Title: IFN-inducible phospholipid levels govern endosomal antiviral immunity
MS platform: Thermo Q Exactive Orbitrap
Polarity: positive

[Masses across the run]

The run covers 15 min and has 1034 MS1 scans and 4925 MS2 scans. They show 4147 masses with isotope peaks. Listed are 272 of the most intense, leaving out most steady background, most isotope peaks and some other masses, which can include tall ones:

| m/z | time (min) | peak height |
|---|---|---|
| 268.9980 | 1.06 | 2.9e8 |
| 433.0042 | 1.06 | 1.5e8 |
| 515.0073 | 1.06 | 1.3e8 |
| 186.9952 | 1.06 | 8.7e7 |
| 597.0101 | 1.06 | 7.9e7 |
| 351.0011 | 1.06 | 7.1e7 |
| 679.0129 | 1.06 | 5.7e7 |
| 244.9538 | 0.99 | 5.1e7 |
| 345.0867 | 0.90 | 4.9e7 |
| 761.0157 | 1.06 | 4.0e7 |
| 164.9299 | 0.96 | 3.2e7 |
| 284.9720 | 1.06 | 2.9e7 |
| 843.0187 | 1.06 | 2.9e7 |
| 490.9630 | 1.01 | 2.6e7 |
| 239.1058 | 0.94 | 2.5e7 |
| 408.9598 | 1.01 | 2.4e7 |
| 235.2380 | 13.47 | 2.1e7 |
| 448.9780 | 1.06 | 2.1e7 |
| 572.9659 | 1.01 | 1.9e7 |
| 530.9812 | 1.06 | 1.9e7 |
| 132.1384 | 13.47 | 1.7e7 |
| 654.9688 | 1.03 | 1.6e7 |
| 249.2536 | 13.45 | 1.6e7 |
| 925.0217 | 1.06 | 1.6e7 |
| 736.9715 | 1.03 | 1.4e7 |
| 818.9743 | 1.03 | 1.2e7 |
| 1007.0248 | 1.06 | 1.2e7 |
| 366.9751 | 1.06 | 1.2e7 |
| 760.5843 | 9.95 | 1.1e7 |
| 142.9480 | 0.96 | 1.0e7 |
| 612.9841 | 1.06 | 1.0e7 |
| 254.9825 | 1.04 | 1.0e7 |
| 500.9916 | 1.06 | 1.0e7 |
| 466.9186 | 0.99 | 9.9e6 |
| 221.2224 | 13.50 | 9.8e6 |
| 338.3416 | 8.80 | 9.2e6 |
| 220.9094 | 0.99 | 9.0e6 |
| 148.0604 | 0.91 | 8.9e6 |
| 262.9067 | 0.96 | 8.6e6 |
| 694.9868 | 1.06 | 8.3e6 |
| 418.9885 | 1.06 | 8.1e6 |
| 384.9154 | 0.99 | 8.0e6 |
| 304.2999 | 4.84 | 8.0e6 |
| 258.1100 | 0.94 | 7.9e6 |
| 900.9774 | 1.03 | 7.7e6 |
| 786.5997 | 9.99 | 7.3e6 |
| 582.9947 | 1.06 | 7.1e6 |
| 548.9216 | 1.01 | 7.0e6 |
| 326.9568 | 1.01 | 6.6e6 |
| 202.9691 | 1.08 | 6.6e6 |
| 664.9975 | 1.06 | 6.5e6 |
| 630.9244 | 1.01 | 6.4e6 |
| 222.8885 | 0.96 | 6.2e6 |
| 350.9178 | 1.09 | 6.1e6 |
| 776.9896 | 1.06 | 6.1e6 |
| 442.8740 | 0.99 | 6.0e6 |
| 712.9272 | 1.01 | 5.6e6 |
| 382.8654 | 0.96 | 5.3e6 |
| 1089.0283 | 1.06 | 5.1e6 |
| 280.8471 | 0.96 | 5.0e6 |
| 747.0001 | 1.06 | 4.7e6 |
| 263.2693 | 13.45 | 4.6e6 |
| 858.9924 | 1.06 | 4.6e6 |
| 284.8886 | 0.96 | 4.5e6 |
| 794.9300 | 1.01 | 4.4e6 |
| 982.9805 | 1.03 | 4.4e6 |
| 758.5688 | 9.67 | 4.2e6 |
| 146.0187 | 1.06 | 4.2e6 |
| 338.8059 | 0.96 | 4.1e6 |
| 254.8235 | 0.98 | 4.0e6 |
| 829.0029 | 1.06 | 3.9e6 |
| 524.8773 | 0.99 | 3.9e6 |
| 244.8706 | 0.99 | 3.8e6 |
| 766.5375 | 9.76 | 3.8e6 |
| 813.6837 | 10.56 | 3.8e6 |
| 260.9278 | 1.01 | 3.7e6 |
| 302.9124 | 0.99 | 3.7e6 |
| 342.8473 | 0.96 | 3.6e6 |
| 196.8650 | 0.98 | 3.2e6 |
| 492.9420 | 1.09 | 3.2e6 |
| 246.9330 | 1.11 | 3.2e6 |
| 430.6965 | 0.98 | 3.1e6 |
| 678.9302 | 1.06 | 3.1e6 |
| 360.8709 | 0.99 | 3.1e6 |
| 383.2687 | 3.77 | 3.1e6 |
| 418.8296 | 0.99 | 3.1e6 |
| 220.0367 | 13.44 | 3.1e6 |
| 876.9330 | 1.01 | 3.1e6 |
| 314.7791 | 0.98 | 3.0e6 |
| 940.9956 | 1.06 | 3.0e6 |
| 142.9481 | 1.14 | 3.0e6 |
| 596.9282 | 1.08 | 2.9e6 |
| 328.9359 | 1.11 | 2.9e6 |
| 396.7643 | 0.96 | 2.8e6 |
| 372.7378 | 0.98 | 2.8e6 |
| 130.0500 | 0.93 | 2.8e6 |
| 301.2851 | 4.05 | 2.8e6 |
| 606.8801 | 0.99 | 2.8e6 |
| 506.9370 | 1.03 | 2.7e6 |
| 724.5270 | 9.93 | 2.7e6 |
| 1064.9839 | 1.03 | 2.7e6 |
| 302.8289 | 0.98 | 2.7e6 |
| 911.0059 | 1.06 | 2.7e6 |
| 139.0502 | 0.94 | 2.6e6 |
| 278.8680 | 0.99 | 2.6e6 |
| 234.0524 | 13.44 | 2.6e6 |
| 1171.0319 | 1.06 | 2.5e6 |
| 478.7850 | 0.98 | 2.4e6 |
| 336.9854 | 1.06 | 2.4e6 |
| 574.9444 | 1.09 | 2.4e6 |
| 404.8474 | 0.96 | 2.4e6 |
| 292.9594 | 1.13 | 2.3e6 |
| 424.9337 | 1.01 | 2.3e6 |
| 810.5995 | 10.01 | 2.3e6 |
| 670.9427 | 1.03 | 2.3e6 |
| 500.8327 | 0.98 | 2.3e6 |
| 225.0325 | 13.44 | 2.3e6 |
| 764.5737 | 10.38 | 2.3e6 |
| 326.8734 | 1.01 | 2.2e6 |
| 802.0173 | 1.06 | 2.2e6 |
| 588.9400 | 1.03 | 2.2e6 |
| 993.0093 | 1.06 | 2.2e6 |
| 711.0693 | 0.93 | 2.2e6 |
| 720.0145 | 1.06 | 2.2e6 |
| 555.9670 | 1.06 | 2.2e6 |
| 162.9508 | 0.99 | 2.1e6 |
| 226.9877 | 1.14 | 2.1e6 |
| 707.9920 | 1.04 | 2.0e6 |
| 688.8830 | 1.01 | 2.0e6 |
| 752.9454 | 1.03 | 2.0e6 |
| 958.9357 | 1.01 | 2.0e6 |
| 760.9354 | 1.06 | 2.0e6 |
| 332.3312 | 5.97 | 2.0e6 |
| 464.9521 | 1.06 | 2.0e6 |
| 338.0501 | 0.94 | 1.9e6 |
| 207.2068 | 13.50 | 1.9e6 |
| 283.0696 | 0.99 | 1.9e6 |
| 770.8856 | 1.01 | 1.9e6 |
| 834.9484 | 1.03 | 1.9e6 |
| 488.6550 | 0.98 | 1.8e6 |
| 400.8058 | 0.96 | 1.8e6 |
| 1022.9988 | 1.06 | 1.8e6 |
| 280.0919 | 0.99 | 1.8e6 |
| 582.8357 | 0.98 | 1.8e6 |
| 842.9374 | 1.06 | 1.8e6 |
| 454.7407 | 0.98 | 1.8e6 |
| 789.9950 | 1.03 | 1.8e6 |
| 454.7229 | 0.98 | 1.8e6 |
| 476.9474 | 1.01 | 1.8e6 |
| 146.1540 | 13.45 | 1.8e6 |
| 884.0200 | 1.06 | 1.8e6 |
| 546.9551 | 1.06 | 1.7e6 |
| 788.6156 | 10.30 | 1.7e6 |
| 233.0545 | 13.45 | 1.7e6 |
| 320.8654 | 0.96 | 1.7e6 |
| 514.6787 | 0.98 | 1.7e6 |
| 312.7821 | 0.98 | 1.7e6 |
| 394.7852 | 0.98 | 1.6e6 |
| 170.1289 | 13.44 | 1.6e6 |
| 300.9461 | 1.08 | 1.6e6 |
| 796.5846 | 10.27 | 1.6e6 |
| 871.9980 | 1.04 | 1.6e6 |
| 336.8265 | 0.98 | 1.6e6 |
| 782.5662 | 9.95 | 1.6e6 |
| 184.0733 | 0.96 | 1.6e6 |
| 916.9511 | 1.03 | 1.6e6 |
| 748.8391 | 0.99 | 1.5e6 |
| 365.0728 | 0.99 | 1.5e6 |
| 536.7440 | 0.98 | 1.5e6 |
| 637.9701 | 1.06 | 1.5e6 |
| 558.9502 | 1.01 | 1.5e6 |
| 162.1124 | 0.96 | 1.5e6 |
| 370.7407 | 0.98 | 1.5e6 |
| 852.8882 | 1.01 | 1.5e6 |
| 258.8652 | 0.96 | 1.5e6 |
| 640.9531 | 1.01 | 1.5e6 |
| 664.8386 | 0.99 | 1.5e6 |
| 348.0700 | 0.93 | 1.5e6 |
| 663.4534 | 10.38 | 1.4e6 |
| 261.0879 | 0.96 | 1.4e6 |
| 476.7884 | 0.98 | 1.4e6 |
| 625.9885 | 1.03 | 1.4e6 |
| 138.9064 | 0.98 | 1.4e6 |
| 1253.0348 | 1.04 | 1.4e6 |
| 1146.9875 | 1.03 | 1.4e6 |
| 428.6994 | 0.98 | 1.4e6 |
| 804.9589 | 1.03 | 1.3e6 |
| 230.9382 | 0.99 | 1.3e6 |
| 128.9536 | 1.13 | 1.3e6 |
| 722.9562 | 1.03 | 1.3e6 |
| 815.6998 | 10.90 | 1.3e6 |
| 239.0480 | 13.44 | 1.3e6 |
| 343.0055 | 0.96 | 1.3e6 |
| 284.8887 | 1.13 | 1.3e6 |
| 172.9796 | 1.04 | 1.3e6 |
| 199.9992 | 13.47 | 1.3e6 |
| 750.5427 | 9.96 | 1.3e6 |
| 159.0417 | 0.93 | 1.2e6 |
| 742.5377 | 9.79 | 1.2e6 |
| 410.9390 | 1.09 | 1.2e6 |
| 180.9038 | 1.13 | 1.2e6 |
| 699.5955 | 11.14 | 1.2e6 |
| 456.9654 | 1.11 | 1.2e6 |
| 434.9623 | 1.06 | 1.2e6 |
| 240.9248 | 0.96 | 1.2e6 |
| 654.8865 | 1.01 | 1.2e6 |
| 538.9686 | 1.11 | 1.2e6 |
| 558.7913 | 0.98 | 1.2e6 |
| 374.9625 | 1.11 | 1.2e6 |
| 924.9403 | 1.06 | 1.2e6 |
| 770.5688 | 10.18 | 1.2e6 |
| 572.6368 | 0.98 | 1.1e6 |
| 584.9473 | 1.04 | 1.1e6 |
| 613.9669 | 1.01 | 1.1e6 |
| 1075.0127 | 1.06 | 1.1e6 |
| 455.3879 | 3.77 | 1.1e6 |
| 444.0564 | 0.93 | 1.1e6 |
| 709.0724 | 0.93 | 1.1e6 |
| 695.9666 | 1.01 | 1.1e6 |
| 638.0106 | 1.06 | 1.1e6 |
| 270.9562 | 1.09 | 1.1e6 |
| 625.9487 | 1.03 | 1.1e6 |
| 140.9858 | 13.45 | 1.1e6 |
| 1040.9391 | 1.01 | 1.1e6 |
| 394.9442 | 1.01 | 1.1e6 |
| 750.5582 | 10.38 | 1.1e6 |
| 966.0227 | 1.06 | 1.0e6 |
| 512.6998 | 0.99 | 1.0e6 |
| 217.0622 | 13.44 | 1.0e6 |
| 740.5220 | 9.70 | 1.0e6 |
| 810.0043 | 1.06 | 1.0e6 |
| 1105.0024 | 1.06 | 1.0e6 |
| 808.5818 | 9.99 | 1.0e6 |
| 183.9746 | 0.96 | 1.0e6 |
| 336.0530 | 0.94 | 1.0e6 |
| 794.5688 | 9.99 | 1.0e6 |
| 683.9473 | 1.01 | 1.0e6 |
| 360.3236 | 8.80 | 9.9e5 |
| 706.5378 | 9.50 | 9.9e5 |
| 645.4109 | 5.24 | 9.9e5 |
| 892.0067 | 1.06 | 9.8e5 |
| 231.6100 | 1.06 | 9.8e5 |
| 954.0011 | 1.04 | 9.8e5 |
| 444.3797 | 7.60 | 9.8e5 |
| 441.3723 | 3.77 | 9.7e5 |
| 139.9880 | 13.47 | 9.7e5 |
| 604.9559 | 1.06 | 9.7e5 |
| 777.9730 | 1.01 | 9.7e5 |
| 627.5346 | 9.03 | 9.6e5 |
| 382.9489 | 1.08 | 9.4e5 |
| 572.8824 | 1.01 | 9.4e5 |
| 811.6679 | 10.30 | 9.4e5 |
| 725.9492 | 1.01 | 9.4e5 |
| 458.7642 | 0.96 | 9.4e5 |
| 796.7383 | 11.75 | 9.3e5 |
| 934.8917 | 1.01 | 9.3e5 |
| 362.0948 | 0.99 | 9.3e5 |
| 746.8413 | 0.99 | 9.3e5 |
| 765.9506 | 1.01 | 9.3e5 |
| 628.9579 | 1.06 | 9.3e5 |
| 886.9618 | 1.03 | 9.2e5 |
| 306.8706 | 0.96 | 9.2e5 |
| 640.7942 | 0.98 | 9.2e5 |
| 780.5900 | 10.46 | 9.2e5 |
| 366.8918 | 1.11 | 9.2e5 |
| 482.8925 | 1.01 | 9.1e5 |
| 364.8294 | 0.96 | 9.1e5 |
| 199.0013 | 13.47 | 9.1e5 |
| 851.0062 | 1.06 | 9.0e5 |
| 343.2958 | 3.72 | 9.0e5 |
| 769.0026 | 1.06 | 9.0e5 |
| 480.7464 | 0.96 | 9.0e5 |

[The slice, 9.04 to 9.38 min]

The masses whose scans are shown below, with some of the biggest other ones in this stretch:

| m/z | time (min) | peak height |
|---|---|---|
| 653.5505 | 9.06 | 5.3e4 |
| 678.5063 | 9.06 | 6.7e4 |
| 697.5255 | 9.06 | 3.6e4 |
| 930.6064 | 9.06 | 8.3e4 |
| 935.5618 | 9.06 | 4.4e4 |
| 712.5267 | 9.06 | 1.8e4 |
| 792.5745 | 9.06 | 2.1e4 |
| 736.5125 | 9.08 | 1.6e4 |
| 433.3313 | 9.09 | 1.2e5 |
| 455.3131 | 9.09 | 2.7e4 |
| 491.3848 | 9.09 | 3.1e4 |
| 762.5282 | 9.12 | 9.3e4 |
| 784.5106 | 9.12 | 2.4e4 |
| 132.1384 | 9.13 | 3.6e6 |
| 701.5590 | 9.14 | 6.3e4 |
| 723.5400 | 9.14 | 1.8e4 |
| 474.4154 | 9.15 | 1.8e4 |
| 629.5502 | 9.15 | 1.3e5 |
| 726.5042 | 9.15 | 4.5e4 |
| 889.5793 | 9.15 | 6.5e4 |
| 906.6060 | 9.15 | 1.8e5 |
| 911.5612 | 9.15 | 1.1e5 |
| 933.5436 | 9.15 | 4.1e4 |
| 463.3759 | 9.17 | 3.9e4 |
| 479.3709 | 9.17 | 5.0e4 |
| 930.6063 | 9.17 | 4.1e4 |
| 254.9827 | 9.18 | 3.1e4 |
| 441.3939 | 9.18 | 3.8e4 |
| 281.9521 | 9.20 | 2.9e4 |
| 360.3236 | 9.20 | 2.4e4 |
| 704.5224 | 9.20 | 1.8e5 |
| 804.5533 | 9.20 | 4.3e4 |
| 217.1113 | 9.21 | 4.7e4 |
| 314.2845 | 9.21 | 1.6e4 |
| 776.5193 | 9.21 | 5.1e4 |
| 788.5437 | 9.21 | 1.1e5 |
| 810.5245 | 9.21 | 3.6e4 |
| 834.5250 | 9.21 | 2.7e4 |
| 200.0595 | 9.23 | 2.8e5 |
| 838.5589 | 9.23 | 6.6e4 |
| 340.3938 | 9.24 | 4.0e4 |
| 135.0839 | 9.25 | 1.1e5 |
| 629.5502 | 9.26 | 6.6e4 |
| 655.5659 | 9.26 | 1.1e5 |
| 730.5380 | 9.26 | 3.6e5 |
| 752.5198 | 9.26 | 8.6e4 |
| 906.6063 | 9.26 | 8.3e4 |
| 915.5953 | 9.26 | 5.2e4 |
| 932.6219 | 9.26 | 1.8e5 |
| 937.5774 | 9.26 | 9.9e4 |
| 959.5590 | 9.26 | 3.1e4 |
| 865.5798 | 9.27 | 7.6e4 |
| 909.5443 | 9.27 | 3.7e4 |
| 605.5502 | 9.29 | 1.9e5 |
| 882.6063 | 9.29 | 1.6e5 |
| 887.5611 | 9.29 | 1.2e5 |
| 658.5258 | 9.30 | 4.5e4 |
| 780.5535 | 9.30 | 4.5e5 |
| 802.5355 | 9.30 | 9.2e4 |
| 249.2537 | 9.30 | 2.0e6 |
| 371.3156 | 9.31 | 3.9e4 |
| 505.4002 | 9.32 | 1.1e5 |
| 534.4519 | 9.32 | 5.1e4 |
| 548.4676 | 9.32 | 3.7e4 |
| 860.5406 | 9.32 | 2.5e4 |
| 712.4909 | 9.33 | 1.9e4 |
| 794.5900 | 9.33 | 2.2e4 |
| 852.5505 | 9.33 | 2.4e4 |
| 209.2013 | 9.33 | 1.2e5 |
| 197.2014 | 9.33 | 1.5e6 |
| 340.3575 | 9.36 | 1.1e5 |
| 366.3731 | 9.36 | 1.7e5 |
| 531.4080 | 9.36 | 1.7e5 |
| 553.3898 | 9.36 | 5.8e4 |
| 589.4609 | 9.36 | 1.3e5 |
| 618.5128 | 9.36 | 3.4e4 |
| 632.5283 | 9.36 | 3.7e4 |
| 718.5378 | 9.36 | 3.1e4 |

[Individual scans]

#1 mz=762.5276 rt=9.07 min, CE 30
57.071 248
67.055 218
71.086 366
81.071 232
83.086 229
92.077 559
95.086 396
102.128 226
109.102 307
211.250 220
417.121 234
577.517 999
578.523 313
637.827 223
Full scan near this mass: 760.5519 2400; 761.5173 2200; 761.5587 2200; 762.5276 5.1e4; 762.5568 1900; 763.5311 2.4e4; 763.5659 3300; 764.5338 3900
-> Composition C40H77NO10P+; not identified further.

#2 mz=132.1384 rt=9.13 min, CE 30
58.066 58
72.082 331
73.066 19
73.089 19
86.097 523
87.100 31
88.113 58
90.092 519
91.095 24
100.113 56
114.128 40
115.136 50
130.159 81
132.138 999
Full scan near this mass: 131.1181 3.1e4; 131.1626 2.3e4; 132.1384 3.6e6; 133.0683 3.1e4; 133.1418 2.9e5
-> Composition C7H18NO+; not identified further. Likely class: Organonitrogen compounds.
Peak formulas, by exact mass: 58.066 C3H8N+; 72.082 C4H10N+; 86.097 C5H12N+; 88.113 C5H14N+; 90.092 C4H12NO+; 100.113 C6H14N+; 114.128 C7H16N+; 132.138 precursor

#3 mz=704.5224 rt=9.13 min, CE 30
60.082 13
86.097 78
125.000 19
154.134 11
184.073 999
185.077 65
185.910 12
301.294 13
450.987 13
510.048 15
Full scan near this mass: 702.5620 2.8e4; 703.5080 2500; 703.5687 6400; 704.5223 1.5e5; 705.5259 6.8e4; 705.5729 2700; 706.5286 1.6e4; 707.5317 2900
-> PC 30:1, C38H74NO8P, [M+H]+; phosphatidylcholine by its class-specific fragments.
Peak formulas, by exact mass: 86.097 C5H12N+; 184.073 C5H15NO4P+

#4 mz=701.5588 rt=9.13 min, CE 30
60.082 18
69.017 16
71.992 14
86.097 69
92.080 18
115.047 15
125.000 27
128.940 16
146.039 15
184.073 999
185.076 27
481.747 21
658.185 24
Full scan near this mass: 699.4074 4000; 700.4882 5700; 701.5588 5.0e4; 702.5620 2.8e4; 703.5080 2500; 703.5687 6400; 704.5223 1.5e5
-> Level 3: SM 34:2;O2 | C39H77N2O6P | [M+H]+.
Peak formulas, by exact mass: 86.097 C5H12N+; 184.073 C5H15NO4P+

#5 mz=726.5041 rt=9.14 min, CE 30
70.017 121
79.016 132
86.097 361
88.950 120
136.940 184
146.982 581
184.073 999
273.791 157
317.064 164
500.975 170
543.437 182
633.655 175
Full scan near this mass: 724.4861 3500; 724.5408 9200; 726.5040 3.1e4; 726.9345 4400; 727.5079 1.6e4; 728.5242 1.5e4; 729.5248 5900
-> Best ion formula, uncertain: C38H74NNaO8P+.
Peak formulas, by exact mass: 79.016 C3H4NaO+; 86.097 C5H12N+; 146.982 C2H5NaO4P+

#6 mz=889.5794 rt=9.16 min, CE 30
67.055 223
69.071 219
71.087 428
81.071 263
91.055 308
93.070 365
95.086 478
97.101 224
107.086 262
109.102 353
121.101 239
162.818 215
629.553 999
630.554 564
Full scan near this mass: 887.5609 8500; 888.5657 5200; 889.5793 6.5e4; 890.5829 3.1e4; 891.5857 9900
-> Ion C47H86O13P+, likely [M+H]+ of C47H85O13P; structure open. Likely class: Glycerophospholipids.
Peak formulas, by exact mass: 67.055 C5H7+; 69.071 C5H9+; 71.087 C5H11+; 81.071 C6H9+; 91.055 C7H7+; 93.070 C7H9+; 95.086 C7H11+; 97.101 C7H13+; 107.086 C8H11+; 109.102 C8H13+; 121.101 C9H13+; 629.553 C41H73O4+

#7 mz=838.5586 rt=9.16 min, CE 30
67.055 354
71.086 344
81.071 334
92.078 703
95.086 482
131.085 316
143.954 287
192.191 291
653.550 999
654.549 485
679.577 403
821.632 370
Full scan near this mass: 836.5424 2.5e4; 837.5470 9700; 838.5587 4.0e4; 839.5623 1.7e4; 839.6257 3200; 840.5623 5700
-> PS 40:5, C46H80NO10P, [M+H]+; phosphatidylserine by its class-specific fragments.
Peak formulas, by exact mass: 67.055 C5H7+; 71.086 C5H11+; 81.071 C6H9+; 95.086 C7H11+; 131.085 C10H11+; 654.549 C42H72NO4+

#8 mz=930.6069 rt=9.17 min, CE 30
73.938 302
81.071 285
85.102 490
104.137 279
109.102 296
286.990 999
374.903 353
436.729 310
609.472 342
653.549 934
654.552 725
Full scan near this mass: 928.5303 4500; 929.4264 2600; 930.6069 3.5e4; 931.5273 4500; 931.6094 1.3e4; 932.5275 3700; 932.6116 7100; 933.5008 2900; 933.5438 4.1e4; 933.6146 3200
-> Fragments are those of a phosphatidylinositol. Mass fits PI 40:5, C49H85O13P, as [M+NH4]+.
Peak formulas, by exact mass: 81.071 C6H9+; 85.102 C6H13+; 109.102 C8H13+; 653.549 C36H78O7P+

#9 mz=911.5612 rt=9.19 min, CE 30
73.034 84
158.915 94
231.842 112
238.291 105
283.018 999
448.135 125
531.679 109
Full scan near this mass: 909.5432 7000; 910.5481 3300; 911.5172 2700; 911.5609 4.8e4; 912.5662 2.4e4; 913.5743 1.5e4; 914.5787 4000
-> Comes out with scan 6, and together they fit one molecule, C47H85O13P, as [M+H]+ there and [M+Na]+ here. That would make the ion C47H85NaO13P+.

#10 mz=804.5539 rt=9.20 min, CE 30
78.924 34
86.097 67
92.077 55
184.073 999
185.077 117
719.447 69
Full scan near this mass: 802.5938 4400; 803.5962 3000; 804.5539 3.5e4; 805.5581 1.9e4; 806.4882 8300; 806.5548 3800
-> Level 3: PC 38:7 | C46H78NO8P | [M+H]+. Only the total of carbons and double bonds is known.
Peak formulas, by exact mass: 86.097 C5H12N+; 184.073 C5H15NO4P+

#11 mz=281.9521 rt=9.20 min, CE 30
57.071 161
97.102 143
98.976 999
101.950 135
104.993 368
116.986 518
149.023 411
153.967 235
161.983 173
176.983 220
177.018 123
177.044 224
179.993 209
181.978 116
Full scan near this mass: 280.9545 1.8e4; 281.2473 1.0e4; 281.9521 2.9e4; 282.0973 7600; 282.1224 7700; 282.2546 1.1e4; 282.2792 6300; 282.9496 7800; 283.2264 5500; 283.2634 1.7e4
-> No confident match or formula. The spectrum may be mixed.

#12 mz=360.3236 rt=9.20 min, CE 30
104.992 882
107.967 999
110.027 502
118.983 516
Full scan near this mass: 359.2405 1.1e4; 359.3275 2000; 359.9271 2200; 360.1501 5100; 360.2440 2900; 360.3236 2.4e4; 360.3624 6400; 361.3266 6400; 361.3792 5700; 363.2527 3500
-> Composition C22H43NNaO+; not identified further. Another ion of the same compound would help confirm this. Much of the strong signal is not assigned to this ion.

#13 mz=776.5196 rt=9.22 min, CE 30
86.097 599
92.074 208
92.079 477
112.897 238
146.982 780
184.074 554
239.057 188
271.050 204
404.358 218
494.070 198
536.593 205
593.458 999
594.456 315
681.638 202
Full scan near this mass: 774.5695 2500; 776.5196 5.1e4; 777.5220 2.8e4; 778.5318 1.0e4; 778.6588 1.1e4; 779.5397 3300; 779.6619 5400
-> Ion C42H76NNaO8P+, likely [M+Na]+ of C42H76NO8P; structure open. Likely class: Glycerophospholipids.
Peak formulas, by exact mass: 86.097 C5H12N+; 146.982 C2H5NaO4P+

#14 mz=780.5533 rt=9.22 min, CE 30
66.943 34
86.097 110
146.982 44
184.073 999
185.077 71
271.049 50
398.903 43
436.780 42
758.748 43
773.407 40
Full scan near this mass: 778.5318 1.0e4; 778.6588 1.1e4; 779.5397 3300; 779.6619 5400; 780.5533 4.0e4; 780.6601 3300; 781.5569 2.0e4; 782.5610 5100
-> Ion C44H79NO8P+, likely [M+H]+ of C44H78NO8P; structure open. Likely class: Glycerophospholipids.
Peak formulas, by exact mass: 86.097 C5H12N+; 184.073 C5H15NO4P+

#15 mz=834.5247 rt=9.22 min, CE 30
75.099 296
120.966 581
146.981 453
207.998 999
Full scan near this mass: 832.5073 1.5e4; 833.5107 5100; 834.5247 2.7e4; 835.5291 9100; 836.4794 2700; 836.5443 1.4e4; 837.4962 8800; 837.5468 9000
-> A weak lead: PS 38:4, C44H78NO10P, [M+Na]+. Another ion of the same compound would help confirm this.
Peak formulas, by exact mass: 146.981 C3HNO6+•

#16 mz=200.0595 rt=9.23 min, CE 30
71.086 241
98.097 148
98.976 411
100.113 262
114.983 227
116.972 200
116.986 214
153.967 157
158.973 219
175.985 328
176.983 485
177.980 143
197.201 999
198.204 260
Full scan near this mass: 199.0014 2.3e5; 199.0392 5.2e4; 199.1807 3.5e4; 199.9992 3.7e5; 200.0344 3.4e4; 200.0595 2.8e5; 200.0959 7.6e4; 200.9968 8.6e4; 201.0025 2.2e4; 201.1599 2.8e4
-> No confident match or formula. The spectrum may be mixed.

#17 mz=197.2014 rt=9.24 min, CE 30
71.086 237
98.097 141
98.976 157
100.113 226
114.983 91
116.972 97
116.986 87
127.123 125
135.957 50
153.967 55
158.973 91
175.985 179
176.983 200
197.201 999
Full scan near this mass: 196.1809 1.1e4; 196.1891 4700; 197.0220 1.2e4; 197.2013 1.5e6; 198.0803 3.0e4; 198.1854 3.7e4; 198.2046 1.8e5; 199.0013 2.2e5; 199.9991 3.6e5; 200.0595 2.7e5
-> Best ion formula, uncertain: C12H25N2+. The call may need more than this one scan.

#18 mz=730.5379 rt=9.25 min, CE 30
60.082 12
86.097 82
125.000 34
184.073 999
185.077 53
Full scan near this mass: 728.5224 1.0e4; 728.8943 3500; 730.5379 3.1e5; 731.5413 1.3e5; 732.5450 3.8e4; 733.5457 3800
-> Level 3: PC 32:2 | C40H76NO8P | [M+H]+. Only the total of carbons and double bonds is known.
Peak formulas, by exact mass: 86.097 C5H12N+; 184.073 C5H15NO4P+

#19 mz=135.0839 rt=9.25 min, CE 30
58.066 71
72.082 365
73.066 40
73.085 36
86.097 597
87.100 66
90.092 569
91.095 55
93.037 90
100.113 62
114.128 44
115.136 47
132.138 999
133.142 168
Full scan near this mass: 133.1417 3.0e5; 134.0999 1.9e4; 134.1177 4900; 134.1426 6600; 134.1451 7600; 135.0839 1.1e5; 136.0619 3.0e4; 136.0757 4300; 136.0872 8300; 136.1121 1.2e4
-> Low-mass fragments fit 72.082 C4H10N+.

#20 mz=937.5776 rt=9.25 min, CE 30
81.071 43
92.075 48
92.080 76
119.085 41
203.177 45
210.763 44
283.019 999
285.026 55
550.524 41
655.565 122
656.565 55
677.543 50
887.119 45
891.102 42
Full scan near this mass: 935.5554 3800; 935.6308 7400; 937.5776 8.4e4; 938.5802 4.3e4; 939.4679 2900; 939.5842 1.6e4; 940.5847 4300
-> Composition C49H87NaO13P+; not identified further.

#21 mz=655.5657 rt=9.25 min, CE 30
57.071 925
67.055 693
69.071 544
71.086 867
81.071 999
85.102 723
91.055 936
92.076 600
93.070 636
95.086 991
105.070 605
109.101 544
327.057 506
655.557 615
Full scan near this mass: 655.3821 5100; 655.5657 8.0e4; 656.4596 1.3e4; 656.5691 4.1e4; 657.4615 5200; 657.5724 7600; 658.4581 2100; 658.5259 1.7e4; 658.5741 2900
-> Appears at about the same time as scan 20, which has this ion among its fragments, so it may be a piece broken off in the ion source. Without that clue: Tentative formulas, best first: C43H75O4+, score 0.85. Top candidate: [M+H]+ of C43H74O4. Assuming C43H75O4+: peaks explained: 109.101 C8H13+, 105.070 C8H9+, 95.086 C7H11+, 93.070 C7H9+, 91.055 C7H7+, 85.102 C6H13+, 81.071 C6H9+, 71.086 C5H11+, 69.071 C5H9+, 67.055 C5H7+, 57.071 C4H9+.

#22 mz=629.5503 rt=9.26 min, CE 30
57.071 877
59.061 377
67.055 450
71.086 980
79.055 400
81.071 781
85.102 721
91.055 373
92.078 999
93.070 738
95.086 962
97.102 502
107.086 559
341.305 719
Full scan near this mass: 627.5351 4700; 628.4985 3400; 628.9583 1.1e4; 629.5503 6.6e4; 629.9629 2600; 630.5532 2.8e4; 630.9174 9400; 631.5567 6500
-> Best ion formula, uncertain: C41H73O4+. This scan alone may not settle the call.
Peak formulas, by exact mass: 57.071 C4H9+; 67.055 C5H7+; 71.086 C5H11+; 79.055 C6H7+; 81.071 C6H9+; 85.102 C6H13+; 91.055 C7H7+; 93.070 C7H9+; 95.086 C7H11+; 97.102 C7H13+; 107.086 C8H11+

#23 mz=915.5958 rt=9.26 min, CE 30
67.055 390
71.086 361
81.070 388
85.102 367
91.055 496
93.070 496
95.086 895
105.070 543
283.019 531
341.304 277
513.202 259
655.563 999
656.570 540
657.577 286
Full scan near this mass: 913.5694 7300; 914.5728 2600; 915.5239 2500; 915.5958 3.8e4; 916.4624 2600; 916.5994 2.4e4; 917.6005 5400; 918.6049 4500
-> Elutes with scan 20, and together they fit one molecule, C49H87O13P, as [M+Na]+ there and [M+H]+ here. The ion is then C49H88O13P+.
Peak formulas, by exact mass: 67.055 C5H7+; 71.086 C5H11+; 81.070 C6H9+; 85.102 C6H13+; 91.055 C7H7+; 93.070 C7H9+; 95.086 C7H11+; 105.070 C8H9+

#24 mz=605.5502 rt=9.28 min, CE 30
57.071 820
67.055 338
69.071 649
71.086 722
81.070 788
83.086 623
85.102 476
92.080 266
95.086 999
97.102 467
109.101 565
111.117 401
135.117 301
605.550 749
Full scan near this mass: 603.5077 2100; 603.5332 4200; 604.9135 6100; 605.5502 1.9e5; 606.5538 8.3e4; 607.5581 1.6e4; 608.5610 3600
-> Ion C39H73O4+, likely [M+H-H2O]+ of C39H74O5; structure open. Likely class: Glycerolipids.
Peak formulas, by exact mass: 57.071 C4H9+; 67.055 C5H7+; 69.071 C5H9+; 71.086 C5H11+; 81.070 C6H9+; 83.086 C6H11+; 85.102 C6H13+; 95.086 C7H11+; 97.102 C7H13+; 109.101 C8H13+; 111.117 C8H15+; 135.117 C10H15+; 605.550 precursor

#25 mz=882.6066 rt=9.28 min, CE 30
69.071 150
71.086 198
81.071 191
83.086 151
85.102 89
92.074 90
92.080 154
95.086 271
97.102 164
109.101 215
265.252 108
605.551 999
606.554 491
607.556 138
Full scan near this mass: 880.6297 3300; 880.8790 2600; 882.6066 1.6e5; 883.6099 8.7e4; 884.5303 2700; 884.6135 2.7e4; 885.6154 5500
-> Fragments are those of a phosphatidylinositol. Mass fits PI 36:1, C45H85O13P, as [M+NH4]+.
Peak formulas, by exact mass: 69.071 C5H9+; 71.086 C5H11+; 81.071 C6H9+; 83.086 C6H11+; 85.102 C6H13+; 95.086 C7H11+; 97.102 C7H13+; 109.101 C8H13+

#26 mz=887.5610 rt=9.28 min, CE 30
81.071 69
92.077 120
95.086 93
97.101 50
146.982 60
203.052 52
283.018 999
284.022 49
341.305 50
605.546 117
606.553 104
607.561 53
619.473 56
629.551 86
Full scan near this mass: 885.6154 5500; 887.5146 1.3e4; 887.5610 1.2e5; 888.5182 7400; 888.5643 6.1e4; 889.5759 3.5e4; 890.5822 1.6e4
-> Comes out with scan 25, and the two masses fit one molecule, C45H85O13P, as [M+NH4]+ there and [M+Na]+ here. The ion is then C45H85NaO13P+.

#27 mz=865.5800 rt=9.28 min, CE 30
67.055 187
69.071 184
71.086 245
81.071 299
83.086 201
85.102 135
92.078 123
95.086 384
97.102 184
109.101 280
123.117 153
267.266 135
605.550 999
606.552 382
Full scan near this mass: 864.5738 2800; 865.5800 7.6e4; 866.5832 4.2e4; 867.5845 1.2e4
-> Comes out with scan 25, and the two masses fit one molecule, C45H85O13P, as [M+NH4]+ there and [M+H]+ here. The ion is then C45H86O13P+.
Peak formulas, by exact mass: 67.055 C5H7+; 69.071 C5H9+; 71.086 C5H11+; 81.071 C6H9+; 83.086 C6H11+; 85.102 C6H13+; 95.086 C7H11+; 97.102 C7H13+; 109.101 C8H13+; 123.117 C9H15+

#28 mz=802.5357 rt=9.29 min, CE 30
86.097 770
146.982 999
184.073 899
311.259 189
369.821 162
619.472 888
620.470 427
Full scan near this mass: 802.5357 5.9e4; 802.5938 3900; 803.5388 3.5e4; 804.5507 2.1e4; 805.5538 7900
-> Elutes with scan 14, and the two masses fit one molecule, C44H78NO8P, as [M+H]+ there and [M+Na]+ here. The ion is then C44H78NNaO8P+.
Peak formulas, by exact mass: 86.097 C5H12N+; 146.982 C2H5NaO4P+; 311.259 C19H35O3+

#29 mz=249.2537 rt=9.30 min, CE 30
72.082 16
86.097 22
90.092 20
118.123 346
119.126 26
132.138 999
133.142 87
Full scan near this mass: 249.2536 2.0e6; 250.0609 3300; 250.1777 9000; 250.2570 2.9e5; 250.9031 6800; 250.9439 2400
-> Low-mass fragments fit 132.138 C7H18NO+, 118.123 C6H16NO+.

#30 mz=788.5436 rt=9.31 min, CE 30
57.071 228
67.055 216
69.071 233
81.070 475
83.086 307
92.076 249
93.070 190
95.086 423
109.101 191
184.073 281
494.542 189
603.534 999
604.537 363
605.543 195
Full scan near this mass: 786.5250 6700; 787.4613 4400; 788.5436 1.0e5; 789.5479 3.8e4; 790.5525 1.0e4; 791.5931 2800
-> [M+H]+ of PS 36:2, C42H78NO10P (rule-based lipid annotation).
Peak formulas, by exact mass: 57.071 C4H9+; 67.055 C5H7+; 69.071 C5H9+; 81.070 C6H9+; 83.086 C6H11+; 93.070 C7H9+; 95.086 C7H11+; 109.101 C8H13+

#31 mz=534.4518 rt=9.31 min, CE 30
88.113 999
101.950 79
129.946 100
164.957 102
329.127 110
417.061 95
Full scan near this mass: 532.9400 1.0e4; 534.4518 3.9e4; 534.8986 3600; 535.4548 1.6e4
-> Best ion formula, uncertain: C33H60NO4+.
Peak formulas, by exact mass: 88.113 C5H14N+

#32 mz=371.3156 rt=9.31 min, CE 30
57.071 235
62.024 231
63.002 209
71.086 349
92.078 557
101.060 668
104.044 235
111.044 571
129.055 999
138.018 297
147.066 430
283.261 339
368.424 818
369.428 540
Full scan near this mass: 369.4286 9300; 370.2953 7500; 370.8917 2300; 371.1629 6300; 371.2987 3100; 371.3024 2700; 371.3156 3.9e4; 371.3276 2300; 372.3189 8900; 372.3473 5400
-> Likely Di(2-ethylhexyl) adipate, CCCCC(CC)COC(=O)CCCCC(=O)OCC(CC)CCCC (C22H42O4, [M+H]+). Likely class: Fatty Acyls.
Candidates for C22H42O4 [M+H]+, with the chance of each: Di(2-ethylhexyl) adipate, CCCCC(CC)COC(=O)CCCCC(=O)OCC(CC)CCCC 0.79; Dioctyl adipate, CCCCCCCCOC(=O)CCCCC(=O)OCCCCCCCC 0.05; something else 0.16
Peak formulas, by exact mass: 57.071 C4H9+ from *CCCC; 71.086 C5H11+; 101.060 C5H9O2+; 111.044 C6H7O2+; 129.055 C6H9O3+; 147.066 C6H11O4+

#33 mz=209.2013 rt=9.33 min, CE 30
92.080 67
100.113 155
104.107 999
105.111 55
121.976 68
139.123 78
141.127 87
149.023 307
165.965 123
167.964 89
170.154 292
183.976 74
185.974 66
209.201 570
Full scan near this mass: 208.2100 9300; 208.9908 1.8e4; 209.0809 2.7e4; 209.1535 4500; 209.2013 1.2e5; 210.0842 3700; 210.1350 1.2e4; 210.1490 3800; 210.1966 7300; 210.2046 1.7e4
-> Best ion formula, uncertain: C13H25N2+. The call may need more than this one scan. Much of the strong signal is not assigned to this ion.

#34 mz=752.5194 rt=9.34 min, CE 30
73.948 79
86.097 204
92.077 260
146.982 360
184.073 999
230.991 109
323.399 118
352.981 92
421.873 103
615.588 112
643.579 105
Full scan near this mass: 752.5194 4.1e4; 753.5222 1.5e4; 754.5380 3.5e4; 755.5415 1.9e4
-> Comes out with scan 18, and together they fit one molecule, C40H76NO8P, as [M+H]+ there and [M+Na]+ here. The ion is then C40H76NNaO8P+.
Peak formulas, by exact mass: 86.097 C5H12N+; 146.982 C2H5NaO4P+

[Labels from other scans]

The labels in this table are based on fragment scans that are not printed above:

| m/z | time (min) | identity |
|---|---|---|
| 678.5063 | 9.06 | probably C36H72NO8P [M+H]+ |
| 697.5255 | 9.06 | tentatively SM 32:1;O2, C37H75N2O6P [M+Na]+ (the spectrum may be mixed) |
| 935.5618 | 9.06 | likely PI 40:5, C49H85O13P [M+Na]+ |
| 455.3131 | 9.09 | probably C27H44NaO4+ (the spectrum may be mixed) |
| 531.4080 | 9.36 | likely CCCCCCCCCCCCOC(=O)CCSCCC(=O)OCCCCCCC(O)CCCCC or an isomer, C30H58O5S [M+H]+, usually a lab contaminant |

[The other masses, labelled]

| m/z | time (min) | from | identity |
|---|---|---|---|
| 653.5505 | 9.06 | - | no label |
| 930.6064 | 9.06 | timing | probably [M+NH4]+ of the molecule that gives 935.5618 (likely PI 40:5) |
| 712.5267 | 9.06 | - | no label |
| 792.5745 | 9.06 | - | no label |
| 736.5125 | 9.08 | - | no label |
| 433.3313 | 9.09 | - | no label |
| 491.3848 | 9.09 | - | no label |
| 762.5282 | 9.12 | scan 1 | probably C40H77NO10P+ |
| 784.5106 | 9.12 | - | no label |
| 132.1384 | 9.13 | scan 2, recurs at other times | C7H18NO+ (perhaps background, or a peak's tail) |
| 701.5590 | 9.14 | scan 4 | SM 34:2;O2, C39H77N2O6P [M+H]+ |
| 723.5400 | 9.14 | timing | probably [M+Na]+ of the molecule that gives 701.5590 (SM 34:2;O2) |
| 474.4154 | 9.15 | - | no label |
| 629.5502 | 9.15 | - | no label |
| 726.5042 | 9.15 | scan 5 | tentatively C38H74NNaO8P+ |
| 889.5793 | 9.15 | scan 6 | probably C47H85O13P [M+H]+ |
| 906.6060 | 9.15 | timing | probably [M+NH4]+ of the molecule that gives 889.5793 (C47H85O13P) |
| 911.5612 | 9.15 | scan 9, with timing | probably [M+Na]+ of the molecule that gives 889.5793 (C47H85O13P) |
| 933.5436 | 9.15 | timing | probably [M+2Na-H]+ of the molecule that gives 889.5793 (C47H85O13P) |
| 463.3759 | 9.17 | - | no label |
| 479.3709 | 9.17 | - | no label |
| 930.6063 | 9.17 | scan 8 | PI 40:5, C49H85O13P [M+NH4]+ |
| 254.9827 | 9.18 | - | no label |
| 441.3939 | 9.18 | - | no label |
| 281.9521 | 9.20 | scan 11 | no label |
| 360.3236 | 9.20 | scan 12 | probably C22H43NNaO+ (the spectrum may be mixed) |
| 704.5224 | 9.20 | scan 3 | PC 30:1, C38H74NO8P [M+H]+ |
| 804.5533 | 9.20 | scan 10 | PC 38:7, C46H78NO8P [M+H]+ |
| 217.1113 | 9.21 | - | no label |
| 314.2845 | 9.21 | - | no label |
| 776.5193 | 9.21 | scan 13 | probably C42H76NO8P [M+Na]+ |
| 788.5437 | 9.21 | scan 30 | PS 36:2, C42H78NO10P [M+H]+ |
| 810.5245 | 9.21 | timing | probably [M+Na]+ of the molecule that gives 788.5437 (PS 36:2) |
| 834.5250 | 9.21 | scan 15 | tentatively PS 38:4, C44H78NO10P [M+Na]+ |
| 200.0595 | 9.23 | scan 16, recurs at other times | no label (perhaps background, or a peak's tail) |
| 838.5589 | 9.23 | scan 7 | PS 40:5, C46H80NO10P [M+H]+ |
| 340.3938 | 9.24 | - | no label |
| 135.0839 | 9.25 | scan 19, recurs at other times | no label (perhaps background, or a peak's tail) |
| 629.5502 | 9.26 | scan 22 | tentatively C41H73O4+ |
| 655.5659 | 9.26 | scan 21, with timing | probably an in-source fragment of the molecule that gives 937.5774 (C49H87O13P) |
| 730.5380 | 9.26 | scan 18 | PC 32:2, C40H76NO8P [M+H]+ |
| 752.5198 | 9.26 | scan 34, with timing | probably [M+Na]+ of the molecule that gives 730.5380 (PC 32:2) |
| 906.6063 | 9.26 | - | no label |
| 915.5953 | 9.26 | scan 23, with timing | probably [M+H]+ of the molecule that gives 937.5774 (C49H87O13P) |
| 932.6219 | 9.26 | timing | probably [M+NH4]+ of the molecule that gives 937.5774 (C49H87O13P) |
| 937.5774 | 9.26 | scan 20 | probably C49H87NaO13P+, which with 915.5953, 932.6219, 959.5590 and 655.5659 fits [M+Na]+ of C49H87O13P |
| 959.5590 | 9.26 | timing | probably [M+2Na-H]+ of the molecule that gives 937.5774 (C49H87O13P) |
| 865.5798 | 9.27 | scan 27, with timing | probably [M+H]+ of the molecule that gives 882.6063 (PI 36:1) |
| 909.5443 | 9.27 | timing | probably [M+2Na-H]+ of the molecule that gives 882.6063 (PI 36:1) |
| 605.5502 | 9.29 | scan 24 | probably C39H74O5 [M+H-H2O]+ |
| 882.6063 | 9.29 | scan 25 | PI 36:1, C45H85O13P [M+NH4]+ |
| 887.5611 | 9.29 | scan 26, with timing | probably [M+Na]+ of the molecule that gives 882.6063 (PI 36:1) |
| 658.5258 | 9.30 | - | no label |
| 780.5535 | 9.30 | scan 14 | probably C44H78NO8P [M+H]+ |
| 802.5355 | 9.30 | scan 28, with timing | probably [M+Na]+ of the molecule that gives 780.5535 (C44H78NO8P) |
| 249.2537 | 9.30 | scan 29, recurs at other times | no label (perhaps background, or a peak's tail) |
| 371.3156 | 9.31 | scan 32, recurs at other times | likely Di(2-ethylhexyl) adipate, C22H42O4 [M+H]+, usually a lab contaminant (perhaps background, or a peak's tail) |
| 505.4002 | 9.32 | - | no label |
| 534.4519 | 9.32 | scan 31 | tentatively C33H60NO4+ |
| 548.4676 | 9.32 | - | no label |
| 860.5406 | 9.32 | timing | probably [M+Na]+ of the molecule that gives 838.5589 (PS 40:5) |
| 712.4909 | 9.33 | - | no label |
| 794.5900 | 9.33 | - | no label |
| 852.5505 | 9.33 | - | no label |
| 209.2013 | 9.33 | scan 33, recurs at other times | tentatively C13H25N2+ (the spectrum may be mixed) (perhaps background, or a peak's tail) |
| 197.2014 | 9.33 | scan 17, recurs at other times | tentatively C12H25N2+ (perhaps background, or a peak's tail) |
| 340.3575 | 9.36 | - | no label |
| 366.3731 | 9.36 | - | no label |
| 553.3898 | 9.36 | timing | probably [M+Na]+ of the molecule that gives 531.4080 (likely CCCCCCCCCCCCOC(=O)CCSCCC(=O)OCCCCCCC(O)CCCCC or an isomer), usually a lab contaminant |
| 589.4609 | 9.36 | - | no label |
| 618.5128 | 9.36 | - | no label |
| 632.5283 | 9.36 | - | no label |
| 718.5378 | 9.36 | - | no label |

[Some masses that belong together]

- At 9.06 min, 2 masses probably come from one molecule, likely PI 40:5 (C49H85O13P): 935.5618 [M+Na]+ and 930.6064 [M+NH4]+.
- At 9.14 min, 2 masses probably come from one molecule, SM 34:2;O2 (C39H77N2O6P): 701.5590 [M+H]+ and 723.5400 [M+Na]+.
- At 9.15 min, 4 masses probably come from one molecule, C47H85O13P: 889.5793 [M+H]+, 911.5612 [M+Na]+, 906.6060 [M+NH4]+ and 933.5436 [M+2Na-H]+.
- At 9.21 min, 2 masses probably come from one molecule, PS 36:2 (C42H78NO10P): 788.5437 [M+H]+ and 810.5245 [M+Na]+.
- At 9.23 min, 2 masses probably come from one molecule, PS 40:5 (C46H80NO10P): 838.5589 [M+H]+ and 860.5406 [M+Na]+.
- At 9.26 min, 2 masses probably come from one molecule, PC 32:2 (C40H76NO8P): 730.5380 [M+H]+ and 752.5198 [M+Na]+.
- At 9.26 min, 5 masses probably come from one molecule, C49H87O13P: 937.5774 [M+Na]+, 915.5953 [M+H]+, 932.6219 [M+NH4]+, 959.5590 [M+2Na-H]+ and 655.5659 fragment.
- At 9.29 min, 4 masses probably come from one molecule, PI 36:1 (C45H85O13P): 882.6063 [M+NH4]+, 865.5798 [M+H]+, 887.5611 [M+Na]+ and 909.5443 [M+2Na-H]+.
- At 9.30 min, 2 masses probably come from one molecule, C44H78NO8P: 780.5535 [M+H]+ and 802.5355 [M+Na]+.
- At 9.36 min, 2 masses probably come from one molecule, likely CCCCCCCCCCCCOC(=O)CCSCCC(=O)OCCCCCCC(O)CCCCC or an isomer (C30H58O5S), usually a lab contaminant: 531.4080 [M+H]+ and 553.3898 [M+Na]+.